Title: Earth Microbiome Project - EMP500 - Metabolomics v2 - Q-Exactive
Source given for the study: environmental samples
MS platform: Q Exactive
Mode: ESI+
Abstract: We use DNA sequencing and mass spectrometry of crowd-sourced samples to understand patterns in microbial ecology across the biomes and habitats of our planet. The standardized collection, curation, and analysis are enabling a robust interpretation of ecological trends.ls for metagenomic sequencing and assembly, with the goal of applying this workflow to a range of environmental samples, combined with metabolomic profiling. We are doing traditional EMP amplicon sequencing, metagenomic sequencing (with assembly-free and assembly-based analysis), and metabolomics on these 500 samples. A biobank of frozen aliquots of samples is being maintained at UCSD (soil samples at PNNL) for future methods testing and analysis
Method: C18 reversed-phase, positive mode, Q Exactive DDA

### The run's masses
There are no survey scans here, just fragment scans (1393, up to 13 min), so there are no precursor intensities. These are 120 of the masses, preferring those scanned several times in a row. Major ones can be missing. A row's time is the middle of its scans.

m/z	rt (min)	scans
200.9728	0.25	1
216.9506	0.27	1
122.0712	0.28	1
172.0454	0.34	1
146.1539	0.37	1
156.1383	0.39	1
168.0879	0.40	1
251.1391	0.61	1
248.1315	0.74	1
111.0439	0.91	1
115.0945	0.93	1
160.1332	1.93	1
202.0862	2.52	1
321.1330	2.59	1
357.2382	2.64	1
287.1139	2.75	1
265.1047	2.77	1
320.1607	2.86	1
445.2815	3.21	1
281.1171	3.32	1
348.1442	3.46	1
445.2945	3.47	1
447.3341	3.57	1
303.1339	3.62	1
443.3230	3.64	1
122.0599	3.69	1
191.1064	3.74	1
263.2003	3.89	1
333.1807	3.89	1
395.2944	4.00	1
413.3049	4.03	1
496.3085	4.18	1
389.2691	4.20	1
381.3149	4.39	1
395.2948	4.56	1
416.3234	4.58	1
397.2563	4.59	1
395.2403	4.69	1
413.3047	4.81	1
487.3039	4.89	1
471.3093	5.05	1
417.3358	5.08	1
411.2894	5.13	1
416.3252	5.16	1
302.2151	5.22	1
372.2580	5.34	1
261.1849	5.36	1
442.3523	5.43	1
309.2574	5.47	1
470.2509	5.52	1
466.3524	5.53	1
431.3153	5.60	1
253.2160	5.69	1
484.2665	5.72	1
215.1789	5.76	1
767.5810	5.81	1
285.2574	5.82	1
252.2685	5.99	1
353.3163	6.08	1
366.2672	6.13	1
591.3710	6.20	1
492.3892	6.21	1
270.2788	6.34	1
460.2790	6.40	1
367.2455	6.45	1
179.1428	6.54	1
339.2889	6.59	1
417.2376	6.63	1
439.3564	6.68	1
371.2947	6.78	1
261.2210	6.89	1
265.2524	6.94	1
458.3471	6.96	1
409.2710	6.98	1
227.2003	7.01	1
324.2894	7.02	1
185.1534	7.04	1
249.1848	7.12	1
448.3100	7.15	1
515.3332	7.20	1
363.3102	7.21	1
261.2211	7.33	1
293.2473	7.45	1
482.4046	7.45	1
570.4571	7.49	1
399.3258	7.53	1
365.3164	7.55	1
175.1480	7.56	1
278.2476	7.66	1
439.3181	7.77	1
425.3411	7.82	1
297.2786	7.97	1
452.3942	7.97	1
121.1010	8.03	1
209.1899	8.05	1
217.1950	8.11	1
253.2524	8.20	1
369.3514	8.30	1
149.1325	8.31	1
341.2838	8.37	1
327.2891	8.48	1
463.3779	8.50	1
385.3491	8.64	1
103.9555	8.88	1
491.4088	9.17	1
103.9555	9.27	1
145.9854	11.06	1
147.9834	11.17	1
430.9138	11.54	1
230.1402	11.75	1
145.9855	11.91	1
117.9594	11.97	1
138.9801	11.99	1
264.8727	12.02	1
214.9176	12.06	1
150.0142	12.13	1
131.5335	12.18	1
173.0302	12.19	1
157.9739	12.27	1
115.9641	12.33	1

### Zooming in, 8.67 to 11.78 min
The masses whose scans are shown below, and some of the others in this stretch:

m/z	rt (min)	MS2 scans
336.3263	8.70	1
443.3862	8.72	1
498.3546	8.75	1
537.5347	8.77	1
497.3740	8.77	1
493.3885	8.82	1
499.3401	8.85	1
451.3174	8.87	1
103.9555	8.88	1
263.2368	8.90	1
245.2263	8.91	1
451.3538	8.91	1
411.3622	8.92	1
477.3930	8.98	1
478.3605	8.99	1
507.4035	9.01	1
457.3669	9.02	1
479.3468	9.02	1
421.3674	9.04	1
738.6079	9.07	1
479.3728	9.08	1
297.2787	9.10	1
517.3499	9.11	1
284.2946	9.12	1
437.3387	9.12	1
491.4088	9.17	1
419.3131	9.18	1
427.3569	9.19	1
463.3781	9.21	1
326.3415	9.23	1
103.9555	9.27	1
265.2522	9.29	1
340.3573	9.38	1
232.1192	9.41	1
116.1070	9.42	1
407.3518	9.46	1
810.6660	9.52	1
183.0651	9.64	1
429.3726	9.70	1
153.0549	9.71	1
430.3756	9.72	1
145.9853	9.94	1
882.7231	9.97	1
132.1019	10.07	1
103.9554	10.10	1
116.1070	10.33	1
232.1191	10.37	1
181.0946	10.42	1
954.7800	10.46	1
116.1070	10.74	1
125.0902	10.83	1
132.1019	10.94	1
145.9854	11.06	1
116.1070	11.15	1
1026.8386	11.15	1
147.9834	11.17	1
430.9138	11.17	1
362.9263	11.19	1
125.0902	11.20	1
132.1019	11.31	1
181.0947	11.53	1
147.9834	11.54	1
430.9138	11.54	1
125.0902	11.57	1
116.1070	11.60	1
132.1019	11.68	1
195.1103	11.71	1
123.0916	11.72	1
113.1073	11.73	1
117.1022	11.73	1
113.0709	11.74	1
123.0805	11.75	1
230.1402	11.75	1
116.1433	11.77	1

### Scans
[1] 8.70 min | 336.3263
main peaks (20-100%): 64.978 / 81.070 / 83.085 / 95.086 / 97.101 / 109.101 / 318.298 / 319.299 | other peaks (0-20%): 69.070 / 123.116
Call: Tentative composition C22H42NO+. Estimated probability 0.54.
Annotated peaks: 319.299 C22H39O+ (NH3 lost) | 123.116 C9H15+ | 109.101 C8H13+ | 97.101 C7H13+ | 95.086 C7H11+ | 83.085 C6H11+ | 81.070 C6H9+ | 69.070 C5H9+

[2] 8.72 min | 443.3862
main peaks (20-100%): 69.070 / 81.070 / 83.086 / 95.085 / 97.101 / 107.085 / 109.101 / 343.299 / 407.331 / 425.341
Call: Tentative composition C30H51O2+. A better scan would help confirm this. Estimated probability 0.71.
Annotated peaks: 343.299 C24H39O+ | 109.101 C8H13+ | 107.085 C8H11+ | 97.101 C7H13+ | 95.085 C7H11+ | 83.086 C6H11+ | 81.070 C6H9+ | 69.070 C5H9+

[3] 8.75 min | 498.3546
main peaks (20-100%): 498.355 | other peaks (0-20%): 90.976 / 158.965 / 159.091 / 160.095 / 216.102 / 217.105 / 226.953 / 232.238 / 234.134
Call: Ion formula C29H49NNaO4+; adduct and structure open. This ion alone may not settle the call.

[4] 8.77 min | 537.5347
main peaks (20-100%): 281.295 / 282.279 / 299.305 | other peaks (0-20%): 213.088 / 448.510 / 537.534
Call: [M+H]+ of C34H68N2O2; probably N-[2-(hexadecanoylamino)ethyl]hexadecanamide, CCCCCCCCCCCCCCCC(=O)NCCNC(=O)CCCCCCCCCCCCCCC or a near isomer. Estimated probability 0.73. Likely class: Fatty Acyls.
Annotated peaks: 537.534 C34H69N2O2+ (precursor) | 299.305 C18H39N2O+ | 282.279 C18H36NO+ | 281.295 C18H37N2+

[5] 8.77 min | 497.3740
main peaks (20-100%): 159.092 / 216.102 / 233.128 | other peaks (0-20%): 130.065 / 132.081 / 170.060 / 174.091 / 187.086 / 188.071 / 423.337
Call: [M+H]+ of C31H48N2O3; a weak lead is CCCCCCCCC=CCCCCCCCC(=O)NC(Cc1c[nH]c2ccccc12)C(=O)OCC or something close to it. Estimated probability 0.53. Likely class: Carboxylic acids and derivatives.
Annotated peaks: 423.337 C28H43N2O+ (C3H6O2 lost) | 233.128 C13H17N2O2+ | 216.102 C13H14NO2+ | 188.071 C11H10NO2+ | 187.086 C11H11N2O+ | 174.091 C11H12NO+ | 170.060 C11H8NO+ | 159.092 C10H11N2+ | 132.081 C9H10N+ | 130.065 C9H8N+
Chance of each structure for C31H48N2O3 [M+H]+: CCCCCCCCC=CCCCCCCCC(=O)NC(Cc1c[nH]c2ccccc12)C(=O)OCC 42% | something else 58%

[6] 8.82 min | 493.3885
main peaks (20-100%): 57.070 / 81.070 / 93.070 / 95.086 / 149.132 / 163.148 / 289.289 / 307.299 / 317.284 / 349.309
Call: Tentative composition C30H53O5+. Estimated probability 0.85.
Annotated peaks: 349.309 C23H41O2+ | 317.284 C22H37O+ | 307.299 C21H39O+ | 289.289 C21H37+ | 163.148 C12H19+ | 149.132 C11H17+ | 95.086 C7H11+ | 93.070 C7H9+ | 81.070 C6H9+ | 57.070 C4H9+

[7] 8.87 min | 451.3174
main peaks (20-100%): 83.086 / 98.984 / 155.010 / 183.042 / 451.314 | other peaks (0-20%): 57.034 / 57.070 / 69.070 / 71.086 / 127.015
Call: Likely the lipid LPA O-20:1 (C23H47O6P, [M+H]+). Estimated probability 0.73.
Annotated peaks: 451.314 C23H48O6P+ (precursor) | 183.042 C5H12O5P+ | 155.010 C3H8O5P+ | 127.015 C2H8O4P+ | 98.984 H4O4P+ | 83.086 C6H11+ | 71.086 C5H11+ | 69.070 C5H9+ | 57.070 C4H9+ | 57.034 C3H5O+

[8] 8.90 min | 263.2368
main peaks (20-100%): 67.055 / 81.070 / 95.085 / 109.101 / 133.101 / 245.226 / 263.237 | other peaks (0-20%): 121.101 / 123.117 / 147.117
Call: Ion formula C18H31O+; adduct and structure open. Estimated probability 1.00. Likely class: Fatty Acyls.
Annotated peaks: 263.237 C18H31O+ (precursor) | 245.226 C18H29+ (H2O lost) | 147.117 C11H15+ | 133.101 C10H13+ | 123.117 C9H15+ | 109.101 C8H13+ | 95.085 C7H11+ | 81.070 C6H9+ | 67.055 C5H7+

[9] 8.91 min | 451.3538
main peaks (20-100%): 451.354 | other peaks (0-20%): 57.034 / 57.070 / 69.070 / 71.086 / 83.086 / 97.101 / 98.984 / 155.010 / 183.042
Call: Ion formula C29H48NaO2+; adduct and structure open. Estimated probability 0.97. Likely class: Steroids and steroid derivatives. This ion alone may not settle the call.
Annotated peaks: 451.354 C29H48NaO2+ (precursor) | 183.042 C10H8NaO2+ | 97.101 C7H13+ | 83.086 C6H11+ | 71.086 C5H11+ | 69.070 C5H9+ | 57.070 C4H9+ | 57.034 C3H5O+

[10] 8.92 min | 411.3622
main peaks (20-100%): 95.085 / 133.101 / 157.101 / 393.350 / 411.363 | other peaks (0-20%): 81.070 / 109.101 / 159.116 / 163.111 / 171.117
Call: Ion formula C29H47O+; adduct and structure open. Estimated probability 0.99. Likely class: Steroids and steroid derivatives.
Annotated peaks: 411.363 C29H47O+ (precursor) | 171.117 C13H15+ | 163.111 C11H15O+ | 159.116 C12H15+ | 157.101 C12H13+ | 133.101 C10H13+ | 109.101 C8H13+ | 95.085 C7H11+ | 81.070 C6H9+

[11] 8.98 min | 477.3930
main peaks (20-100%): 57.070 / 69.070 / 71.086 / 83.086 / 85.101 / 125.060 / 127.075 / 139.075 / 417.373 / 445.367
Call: Ion formula C30H53O4+; adduct and structure open. Estimated probability 0.98.
Annotated peaks: 445.367 C29H49O3+ (CH4O lost) | 417.373 C28H49O2+ (C2H4O2 lost) | 139.075 C8H11O2+ | 127.075 C7H11O2+ | 125.060 C7H9O2+ | 85.101 C6H13+ | 83.086 C6H11+ | 71.086 C5H11+ | 69.070 C5H9+ | 57.070 C4H9+

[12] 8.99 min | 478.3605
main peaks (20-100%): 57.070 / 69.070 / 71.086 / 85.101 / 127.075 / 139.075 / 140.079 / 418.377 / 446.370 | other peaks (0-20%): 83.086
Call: By mass alone: 139.075 C8H11O2+, 127.075 C7H11O2+, 85.101 C6H13+, 83.086 C6H11+, 71.086 C5H11+, 69.070 C5H9+, 57.070 C4H9+. No confident formula. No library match.

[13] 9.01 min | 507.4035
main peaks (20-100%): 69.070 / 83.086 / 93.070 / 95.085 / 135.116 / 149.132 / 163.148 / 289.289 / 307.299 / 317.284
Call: Tentative composition C31H55O5+. Estimated probability 0.69.
Annotated peaks: 317.284 C22H37O+ | 307.299 C21H39O+ | 289.289 C21H37+ | 163.148 C12H19+ | 149.132 C11H17+ | 95.085 C7H11+ | 93.070 C7H9+ | 83.086 C6H11+ | 69.070 C5H9+

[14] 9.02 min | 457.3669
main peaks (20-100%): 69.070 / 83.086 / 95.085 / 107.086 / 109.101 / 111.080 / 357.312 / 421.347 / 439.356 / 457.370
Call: Ion formula C30H49O3+; adduct and structure open. Estimated probability 1.00.
Annotated peaks: 457.370 C30H49O3+ (precursor) | 439.356 C30H47O2+ (H2O lost) | 421.347 C30H45O+ (2 H2O lost) | 111.080 C7H11O+ | 109.101 C8H13+ | 107.086 C8H11+ | 95.085 C7H11+ | 83.086 C6H11+ | 69.070 C5H9+

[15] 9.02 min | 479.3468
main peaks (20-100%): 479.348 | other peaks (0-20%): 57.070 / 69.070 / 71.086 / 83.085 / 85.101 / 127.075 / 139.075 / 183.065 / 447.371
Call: By mass alone: 127.075 C7H11O2+, 85.101 C6H13+, 83.085 C6H11+, 71.086 C5H11+, 69.070 C5H9+, 57.070 C4H9+. No confident formula. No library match.

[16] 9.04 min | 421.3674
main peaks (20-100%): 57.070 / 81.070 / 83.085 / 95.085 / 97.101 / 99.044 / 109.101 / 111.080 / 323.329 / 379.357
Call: Ion formula C27H49O3+; adduct and structure open. Estimated probability 0.91.
Annotated peaks: 379.357 C25H47O2+ (C2H2O lost) | 111.080 C7H11O+ | 109.101 C8H13+ | 99.044 C5H7O2+ | 97.101 C7H13+ | 95.085 C7H11+ | 83.085 C6H11+ | 81.070 C6H9+ | 57.070 C4H9+

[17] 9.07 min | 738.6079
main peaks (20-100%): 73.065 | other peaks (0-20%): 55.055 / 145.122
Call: Tentative composition C40H84NO10+. This ion alone may not settle the call. Estimated probability 0.66.
Annotated peaks: 145.122 C8H17O2+ | 73.065 C4H9O+ | 55.055 C4H7+

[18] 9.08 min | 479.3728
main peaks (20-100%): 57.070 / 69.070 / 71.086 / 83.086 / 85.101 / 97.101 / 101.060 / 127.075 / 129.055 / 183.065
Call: Tentative composition C29H51O5+. A better scan would help confirm this. Estimated probability 0.76.
Annotated peaks: 183.065 C9H11O4+ | 129.055 C6H9O3+ | 127.075 C7H11O2+ | 101.060 C5H9O2+ | 97.101 C7H13+ | 85.101 C6H13+ | 83.086 C6H11+ | 71.086 C5H11+ | 69.070 C5H9+ | 57.070 C4H9+

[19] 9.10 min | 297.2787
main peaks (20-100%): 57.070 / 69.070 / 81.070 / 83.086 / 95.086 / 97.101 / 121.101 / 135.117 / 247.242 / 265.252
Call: A weak lead: FA 18:1 methyl ester, C19H36O2, [M+H]+. Estimated probability 0.65.
Annotated peaks: 265.252 C18H33O+ (CH4O lost) | 247.242 C18H31+ | 97.101 C7H13+ | 95.086 C7H11+ | 83.086 C6H11+ | 81.070 C6H9+ | 69.070 C5H9+ | 57.070 C4H9+

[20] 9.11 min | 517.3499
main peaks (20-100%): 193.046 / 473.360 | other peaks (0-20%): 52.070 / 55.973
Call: Tentative composition C29H50NaO6+. Estimated probability 0.90.
Annotated peaks: 473.360 C28H50NaO4+ (CO2 lost) | 193.046 C8H10NaO4+

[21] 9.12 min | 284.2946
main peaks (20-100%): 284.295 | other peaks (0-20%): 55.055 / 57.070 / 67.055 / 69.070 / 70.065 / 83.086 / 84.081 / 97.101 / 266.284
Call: Ion C18H38NO+, likely [M+H]+ of C18H37NO; structure open. Estimated probability 0.90.
Annotated peaks: 284.295 C18H38NO+ (precursor) | 266.284 C18H36N+ (H2O lost) | 97.101 C7H13+ | 84.081 C5H10N+ | 83.086 C6H11+ | 70.065 C4H8N+ | 69.070 C5H9+ | 67.055 C5H7+ | 57.070 C4H9+ | 55.055 C4H7+
Chance of each structure for C18H37NO [M+H]+: N-octadecylidenehydroxylamine, CCCCCCCCCCCCCCCCCC=NO 18% | something else 82%

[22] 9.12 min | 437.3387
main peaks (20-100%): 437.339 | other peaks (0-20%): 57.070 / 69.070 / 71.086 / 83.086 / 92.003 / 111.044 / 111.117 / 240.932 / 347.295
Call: Ion C28H46NaO2+, likely [M+Na]+ of C28H46O2; structure open. Estimated probability 0.79. Likely class: Steroids and steroid derivatives. This ion alone may not settle the call.
Annotated peaks: 437.339 C28H46NaO2+ (precursor) | 347.295 C23H39O2+ (C5H7Na lost) | 111.117 C8H15+ | 111.044 C6H7O2+ | 83.086 C6H11+ | 71.086 C5H11+ | 69.070 C5H9+ | 57.070 C4H9+

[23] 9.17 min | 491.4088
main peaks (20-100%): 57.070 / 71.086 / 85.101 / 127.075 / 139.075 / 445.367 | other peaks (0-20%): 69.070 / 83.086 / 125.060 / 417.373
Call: Ion formula C31H55O4+; adduct and structure open. Estimated probability 0.96.
Annotated peaks: 445.367 C29H49O3+ (C2H6O lost) | 417.373 C28H49O2+ (C3H6O2 lost) | 139.075 C8H11O2+ | 127.075 C7H11O2+ | 125.060 C7H9O2+ | 85.101 C6H13+ | 83.086 C6H11+ | 71.086 C5H11+ | 69.070 C5H9+ | 57.070 C4H9+

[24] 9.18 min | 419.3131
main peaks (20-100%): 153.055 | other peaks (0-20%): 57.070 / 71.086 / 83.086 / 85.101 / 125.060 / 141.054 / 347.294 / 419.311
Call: By mass alone: 153.055 C8H9O3+, 125.060 C7H9O2+. Formula candidates: C24H44NaO4+, score 0.14. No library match.

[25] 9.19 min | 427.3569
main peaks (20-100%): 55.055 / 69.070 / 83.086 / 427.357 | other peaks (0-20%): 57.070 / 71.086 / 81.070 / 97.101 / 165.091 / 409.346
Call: Ion formula C29H47O2+; adduct and structure open. Estimated probability 1.00. Likely class: Steroids and steroid derivatives.
Annotated peaks: 427.357 C29H47O2+ (precursor) | 409.346 C29H45O+ (H2O lost) | 165.091 C10H13O2+ | 97.101 C7H13+ | 83.086 C6H11+ | 81.070 C6H9+ | 71.086 C5H11+ | 69.070 C5H9+ | 57.070 C4H9+ | 55.055 C4H7+

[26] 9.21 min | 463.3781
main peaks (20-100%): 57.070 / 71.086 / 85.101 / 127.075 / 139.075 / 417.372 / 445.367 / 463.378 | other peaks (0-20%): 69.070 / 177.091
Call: Ion formula C29H51O4+; adduct and structure open. Estimated probability 0.98.
Annotated peaks: 463.378 C29H51O4+ (precursor) | 445.367 C29H49O3+ (H2O lost) | 417.372 C28H49O2+ (CH2O2 lost) | 177.091 C11H13O2+ | 139.075 C8H11O2+ | 127.075 C7H11O2+ | 85.101 C6H13+ | 71.086 C5H11+ | 69.070 C5H9+ | 57.070 C4H9+

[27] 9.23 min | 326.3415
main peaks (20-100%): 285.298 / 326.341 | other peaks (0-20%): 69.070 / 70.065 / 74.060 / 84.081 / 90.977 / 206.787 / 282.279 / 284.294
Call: Tentative composition C21H44NO+. Some main peaks are unassigned, so the spectrum may be mixed.

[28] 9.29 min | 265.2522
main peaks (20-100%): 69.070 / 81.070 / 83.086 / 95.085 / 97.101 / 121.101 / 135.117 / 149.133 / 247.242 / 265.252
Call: [M+H-H2O]+ of FA 18:1, C18H34O2; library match, given at the level the spectrum supports. Compound class: fatty acid.
Annotated peaks: 265.252 C18H33O+ (precursor) | 247.242 C18H31+ (H2O lost) | 149.133 C11H17+ | 97.101 C7H13+ | 95.085 C7H11+ | 83.086 C6H11+ | 81.070 C6H9+ | 69.070 C5H9+

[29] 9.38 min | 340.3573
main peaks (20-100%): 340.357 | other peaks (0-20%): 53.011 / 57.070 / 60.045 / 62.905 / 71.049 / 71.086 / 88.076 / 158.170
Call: Ion C22H46NO+, likely [M+H]+ of C22H45NO; structure open. Estimated probability 0.93.
Annotated peaks: 340.357 C22H46NO+ (precursor) | 88.076 C4H10NO+ | 71.086 C5H11+ | 71.049 C4H7O+ | 60.045 C2H6NO+ | 57.070 C4H9+
Chance of each structure for C22H45NO [M+H]+: N-octadecylbutanamide, CCCCCCCCCCCCCCCCCCNC(=O)CCC 47% | 2-methyl-N-octadecylpropanamide, CCCCCCCCCCCCCCCCCCNC(=O)C(C)C 4% | something else 49%

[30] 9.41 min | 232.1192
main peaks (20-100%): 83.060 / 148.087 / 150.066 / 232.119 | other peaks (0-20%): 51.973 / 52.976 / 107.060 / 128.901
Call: Tentative composition C11H14N5O+. The call may need more than this one scan. Estimated probability 0.70.
Annotated peaks: 232.119 C11H14N5O+ (precursor) | 150.066 C7H8N3O+ (C4H6N2 lost) | 148.087 C8H10N3+ (C3H4N2O lost) | 107.060 C6H7N2+ | 83.060 C4H7N2+

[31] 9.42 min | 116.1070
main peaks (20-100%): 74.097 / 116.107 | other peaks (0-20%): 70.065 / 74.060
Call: Ion formula C6H14NO+; adduct and structure open. Estimated probability 1.00.
Annotated peaks: 116.107 C6H14NO+ (precursor) | 74.097 C4H12N+ (C2H2O lost) | 74.060 C3H8NO+ (C3H6 lost)

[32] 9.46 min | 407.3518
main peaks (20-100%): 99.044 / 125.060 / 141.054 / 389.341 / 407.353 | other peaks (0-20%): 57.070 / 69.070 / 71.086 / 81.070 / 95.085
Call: Ion C26H47O3+, likely [M+H]+ of C26H46O3; structure open. Estimated probability 0.76.
Annotated peaks: 407.353 C26H47O3+ (precursor) | 389.341 C26H45O2+ (H2O lost) | 141.054 C7H9O3+ | 125.060 C7H9O2+ | 99.044 C5H7O2+ | 95.085 C7H11+ | 81.070 C6H9+ | 71.086 C5H11+ | 69.070 C5H9+ | 57.070 C4H9+
Chance of each structure for C26H46O3 [M+H]+: CC(C)CCCC(C)CCCC(C)CCCC1(C)CCC2=C(CCC(O)C2=O)O1 (in silico) 14% | 2-heptadecyl-4-hydroxy-2,3,4,6,7,8-hexahydrochromen-5-one, CCCCCCCCCCCCCCCCCC1CC(O)C2=C(CCCC2=O)O1 9% | CC(=CCC1(O)C(O)=CC=CC1O)CCCC(C)CCCC(C)CCCC(C)C 4% | 3-[(E)-docos-1-enyl]oxolane-2,5-dione, CCCCCCCCCCCCCCCCCCCCC=CC1CC(=O)OC1=O 3% | something else 70%

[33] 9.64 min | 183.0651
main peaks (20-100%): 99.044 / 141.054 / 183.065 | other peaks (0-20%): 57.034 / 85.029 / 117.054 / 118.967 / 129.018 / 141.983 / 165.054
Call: Ion formula C9H11O4+; adduct and structure open. Estimated probability 1.00.
Annotated peaks: 183.065 C9H11O4+ (precursor) | 165.054 C9H9O3+ (H2O lost) | 141.054 C7H9O3+ (C2H2O lost) | 129.018 C5H5O4+ (C4H6 lost) | 117.054 C5H9O3+ (C4H2O lost) | 99.044 C5H7O2+ (C4H4O2 lost) | 85.029 C4H5O2+ (C5H6O2 lost) | 57.034 C3H5O+

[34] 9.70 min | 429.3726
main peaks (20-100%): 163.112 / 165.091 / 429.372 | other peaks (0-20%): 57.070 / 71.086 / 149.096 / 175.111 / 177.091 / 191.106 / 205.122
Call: Ion formula C29H49O2+; adduct and structure open. Estimated probability 0.99. Likely class: Prenol lipids.
Annotated peaks: 429.372 C29H49O2+ (precursor) | 205.122 C13H17O2+ | 191.106 C12H15O2+ | 177.091 C11H13O2+ | 175.111 C12H15O+ | 165.091 C10H13O2+ | 163.112 C11H15O+ | 149.096 C10H13O+ | 71.086 C5H11+ | 57.070 C4H9+

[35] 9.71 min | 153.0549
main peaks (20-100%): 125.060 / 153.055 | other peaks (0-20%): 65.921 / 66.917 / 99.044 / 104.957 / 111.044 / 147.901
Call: Ion C8H9O3+, likely [M+H]+ of C8H8O3; structure open. Estimated probability 0.82.
Annotated peaks: 153.055 C8H9O3+ (precursor) | 125.060 C7H9O2+ (CO lost) | 111.044 C6H7O2+ (C2H2O lost) | 99.044 C5H7O2+ (C3H2O lost)
Chance of each structure for C8H8O3 [M+H]+: 2-Hydroxy-5-methoxybenzaldehyde, COc1ccc(O)c(C=O)c1 15% | 3-but-2-enylideneoxolane-2,5-dione, CC=CC=C1CC(=O)OC1=O 4% | 5-methyl-4-prop-1-en-2-ylfuran-2,3-dione, C=C(C)C1=C(C)OC(=O)C1=O 4% | something else 77%

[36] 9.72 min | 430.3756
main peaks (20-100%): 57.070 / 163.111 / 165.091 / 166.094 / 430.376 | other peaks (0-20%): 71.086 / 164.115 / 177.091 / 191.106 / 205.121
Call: Ion formula C29H49O2+; adduct and structure open. Estimated probability 0.93. Likely class: Prenol lipids. The selected precursor is its M+1 isotope peak.

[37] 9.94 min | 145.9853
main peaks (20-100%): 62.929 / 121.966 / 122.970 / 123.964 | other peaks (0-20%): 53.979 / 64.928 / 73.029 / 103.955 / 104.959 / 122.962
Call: Reads as inorganic or metal-containing ion. Estimated probability 0.80.

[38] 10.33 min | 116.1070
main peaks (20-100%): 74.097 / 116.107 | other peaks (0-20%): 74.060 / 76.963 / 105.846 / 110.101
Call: Ion formula C6H14NO+; adduct and structure open. Estimated probability 1.00. Likely class: Carboxylic acids and derivatives.
Annotated peaks: 116.107 C6H14NO+ (precursor) | 74.097 C4H12N+ (C2H2O lost) | 74.060 C3H8NO+ (C3H6 lost)

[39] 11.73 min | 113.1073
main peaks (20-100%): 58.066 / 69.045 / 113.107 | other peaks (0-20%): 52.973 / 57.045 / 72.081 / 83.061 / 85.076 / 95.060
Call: Ion C6H13N2+, likely [M+H]+ of C6H12N2; structure open. Estimated probability 0.81. Likely class: Organonitrogen compounds.
Annotated peaks: 113.107 C6H13N2+ (precursor) | 85.076 C4H9N2+ (C2H4 lost) | 83.061 C4H7N2+ (C2H6 lost) | 72.081 C4H10N+ (C2H3N lost) | 69.045 C3H5N2+ (C3H8 lost) | 58.066 C3H8N+ (C3H5N lost)
Chance of each structure for C6H13N2 [M]+: cyanomethyl-ethyl-dimethylazanium, CC[N+](C)(C)CC#N 15% | something else 85%

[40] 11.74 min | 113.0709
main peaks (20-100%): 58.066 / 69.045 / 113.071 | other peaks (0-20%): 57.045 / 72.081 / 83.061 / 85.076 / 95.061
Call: Ion formula C5H9N2O+; adduct and structure open. Estimated probability 1.00.
Annotated peaks: 113.071 C5H9N2O+ (precursor) | 95.061 C5H7N2+ (H2O lost) | 85.076 C4H9N2+ (CO lost) | 83.061 C4H7N2+ (CH2O lost) | 69.045 C3H5N2+ (C2H4O lost) | 58.066 C3H8N+ (C2HNO lost)

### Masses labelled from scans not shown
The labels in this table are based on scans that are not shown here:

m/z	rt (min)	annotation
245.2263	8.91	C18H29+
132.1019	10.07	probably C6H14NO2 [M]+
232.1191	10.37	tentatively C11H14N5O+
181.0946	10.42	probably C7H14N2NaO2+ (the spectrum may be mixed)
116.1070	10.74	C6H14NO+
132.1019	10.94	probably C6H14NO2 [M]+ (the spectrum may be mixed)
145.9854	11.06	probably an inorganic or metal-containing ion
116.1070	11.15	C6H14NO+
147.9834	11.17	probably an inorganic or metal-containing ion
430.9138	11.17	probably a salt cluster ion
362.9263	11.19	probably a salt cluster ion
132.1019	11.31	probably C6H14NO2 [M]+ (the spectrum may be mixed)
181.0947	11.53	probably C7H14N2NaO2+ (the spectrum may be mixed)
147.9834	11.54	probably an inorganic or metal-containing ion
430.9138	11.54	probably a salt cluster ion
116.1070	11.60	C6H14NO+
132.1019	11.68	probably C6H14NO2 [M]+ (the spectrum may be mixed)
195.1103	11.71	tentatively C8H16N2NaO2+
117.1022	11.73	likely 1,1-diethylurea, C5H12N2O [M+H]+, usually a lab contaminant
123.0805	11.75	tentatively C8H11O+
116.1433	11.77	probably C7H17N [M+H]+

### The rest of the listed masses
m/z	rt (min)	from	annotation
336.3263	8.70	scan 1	tentatively C22H42NO+
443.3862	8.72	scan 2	tentatively C30H51O2+
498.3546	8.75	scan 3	probably C29H49NNaO4+
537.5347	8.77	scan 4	likely N-[2-(hexadecanoylamino)ethyl]hexadecanamide or an isomer, C34H68N2O2 [M+H]+, usually a lab contaminant
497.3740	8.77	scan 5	tentatively CCCCCCCCC=CCCCCCCCC(=O)NC(Cc1c[nH]c2ccccc12)C(=O)OCC or an isomer, C31H48N2O3 [M+H]+
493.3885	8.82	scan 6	tentatively C30H53O5+
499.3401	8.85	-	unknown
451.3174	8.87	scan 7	likely LPA O-20:1, C23H47O6P [M+H]+
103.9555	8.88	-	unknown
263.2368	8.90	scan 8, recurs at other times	C18H31O+ (perhaps background, or a peak's tail)
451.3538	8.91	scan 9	probably C29H48NaO2+
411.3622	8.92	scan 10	C29H47O+
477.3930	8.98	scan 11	C30H53O4+
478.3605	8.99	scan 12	unknown
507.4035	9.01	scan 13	tentatively C31H55O5+
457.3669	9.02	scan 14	C30H49O3+
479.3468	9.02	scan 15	unknown
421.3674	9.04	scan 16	C27H49O3+
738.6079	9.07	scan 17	tentatively C40H84NO10+
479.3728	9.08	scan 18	tentatively C29H51O5+
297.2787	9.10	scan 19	tentatively FA 18:1 methyl ester, C19H36O2 [M+H]+
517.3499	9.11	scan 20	tentatively C29H50NaO6+
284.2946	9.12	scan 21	probably C18H37NO [M+H]+
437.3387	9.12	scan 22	probably C28H46O2 [M+Na]+
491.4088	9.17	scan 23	C31H55O4+
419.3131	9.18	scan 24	unknown
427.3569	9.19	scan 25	C29H47O2+
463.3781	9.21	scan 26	C29H51O4+
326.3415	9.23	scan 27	tentatively C21H44NO+ (the spectrum may be mixed)
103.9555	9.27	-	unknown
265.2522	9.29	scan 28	putatively FA 18:1, C18H34O2 [M+H-H2O]+
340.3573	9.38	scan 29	probably C22H45NO [M+H]+
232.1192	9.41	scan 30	tentatively C11H14N5O+
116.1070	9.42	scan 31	C6H14NO+
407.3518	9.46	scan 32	probably C26H46O3 [M+H]+
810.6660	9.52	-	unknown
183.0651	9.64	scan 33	C9H11O4+
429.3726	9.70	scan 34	C29H49O2+
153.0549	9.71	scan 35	probably C8H8O3 [M+H]+
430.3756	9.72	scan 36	perhaps an isotope peak of C29H49O2+
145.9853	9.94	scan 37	probably an inorganic or metal-containing ion
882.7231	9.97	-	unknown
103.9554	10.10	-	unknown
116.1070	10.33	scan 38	C6H14NO+
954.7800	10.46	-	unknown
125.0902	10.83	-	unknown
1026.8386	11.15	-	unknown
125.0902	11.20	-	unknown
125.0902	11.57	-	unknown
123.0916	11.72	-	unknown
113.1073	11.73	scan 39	probably C6H12N2 [M+H]+
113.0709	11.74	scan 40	C5H9N2O+
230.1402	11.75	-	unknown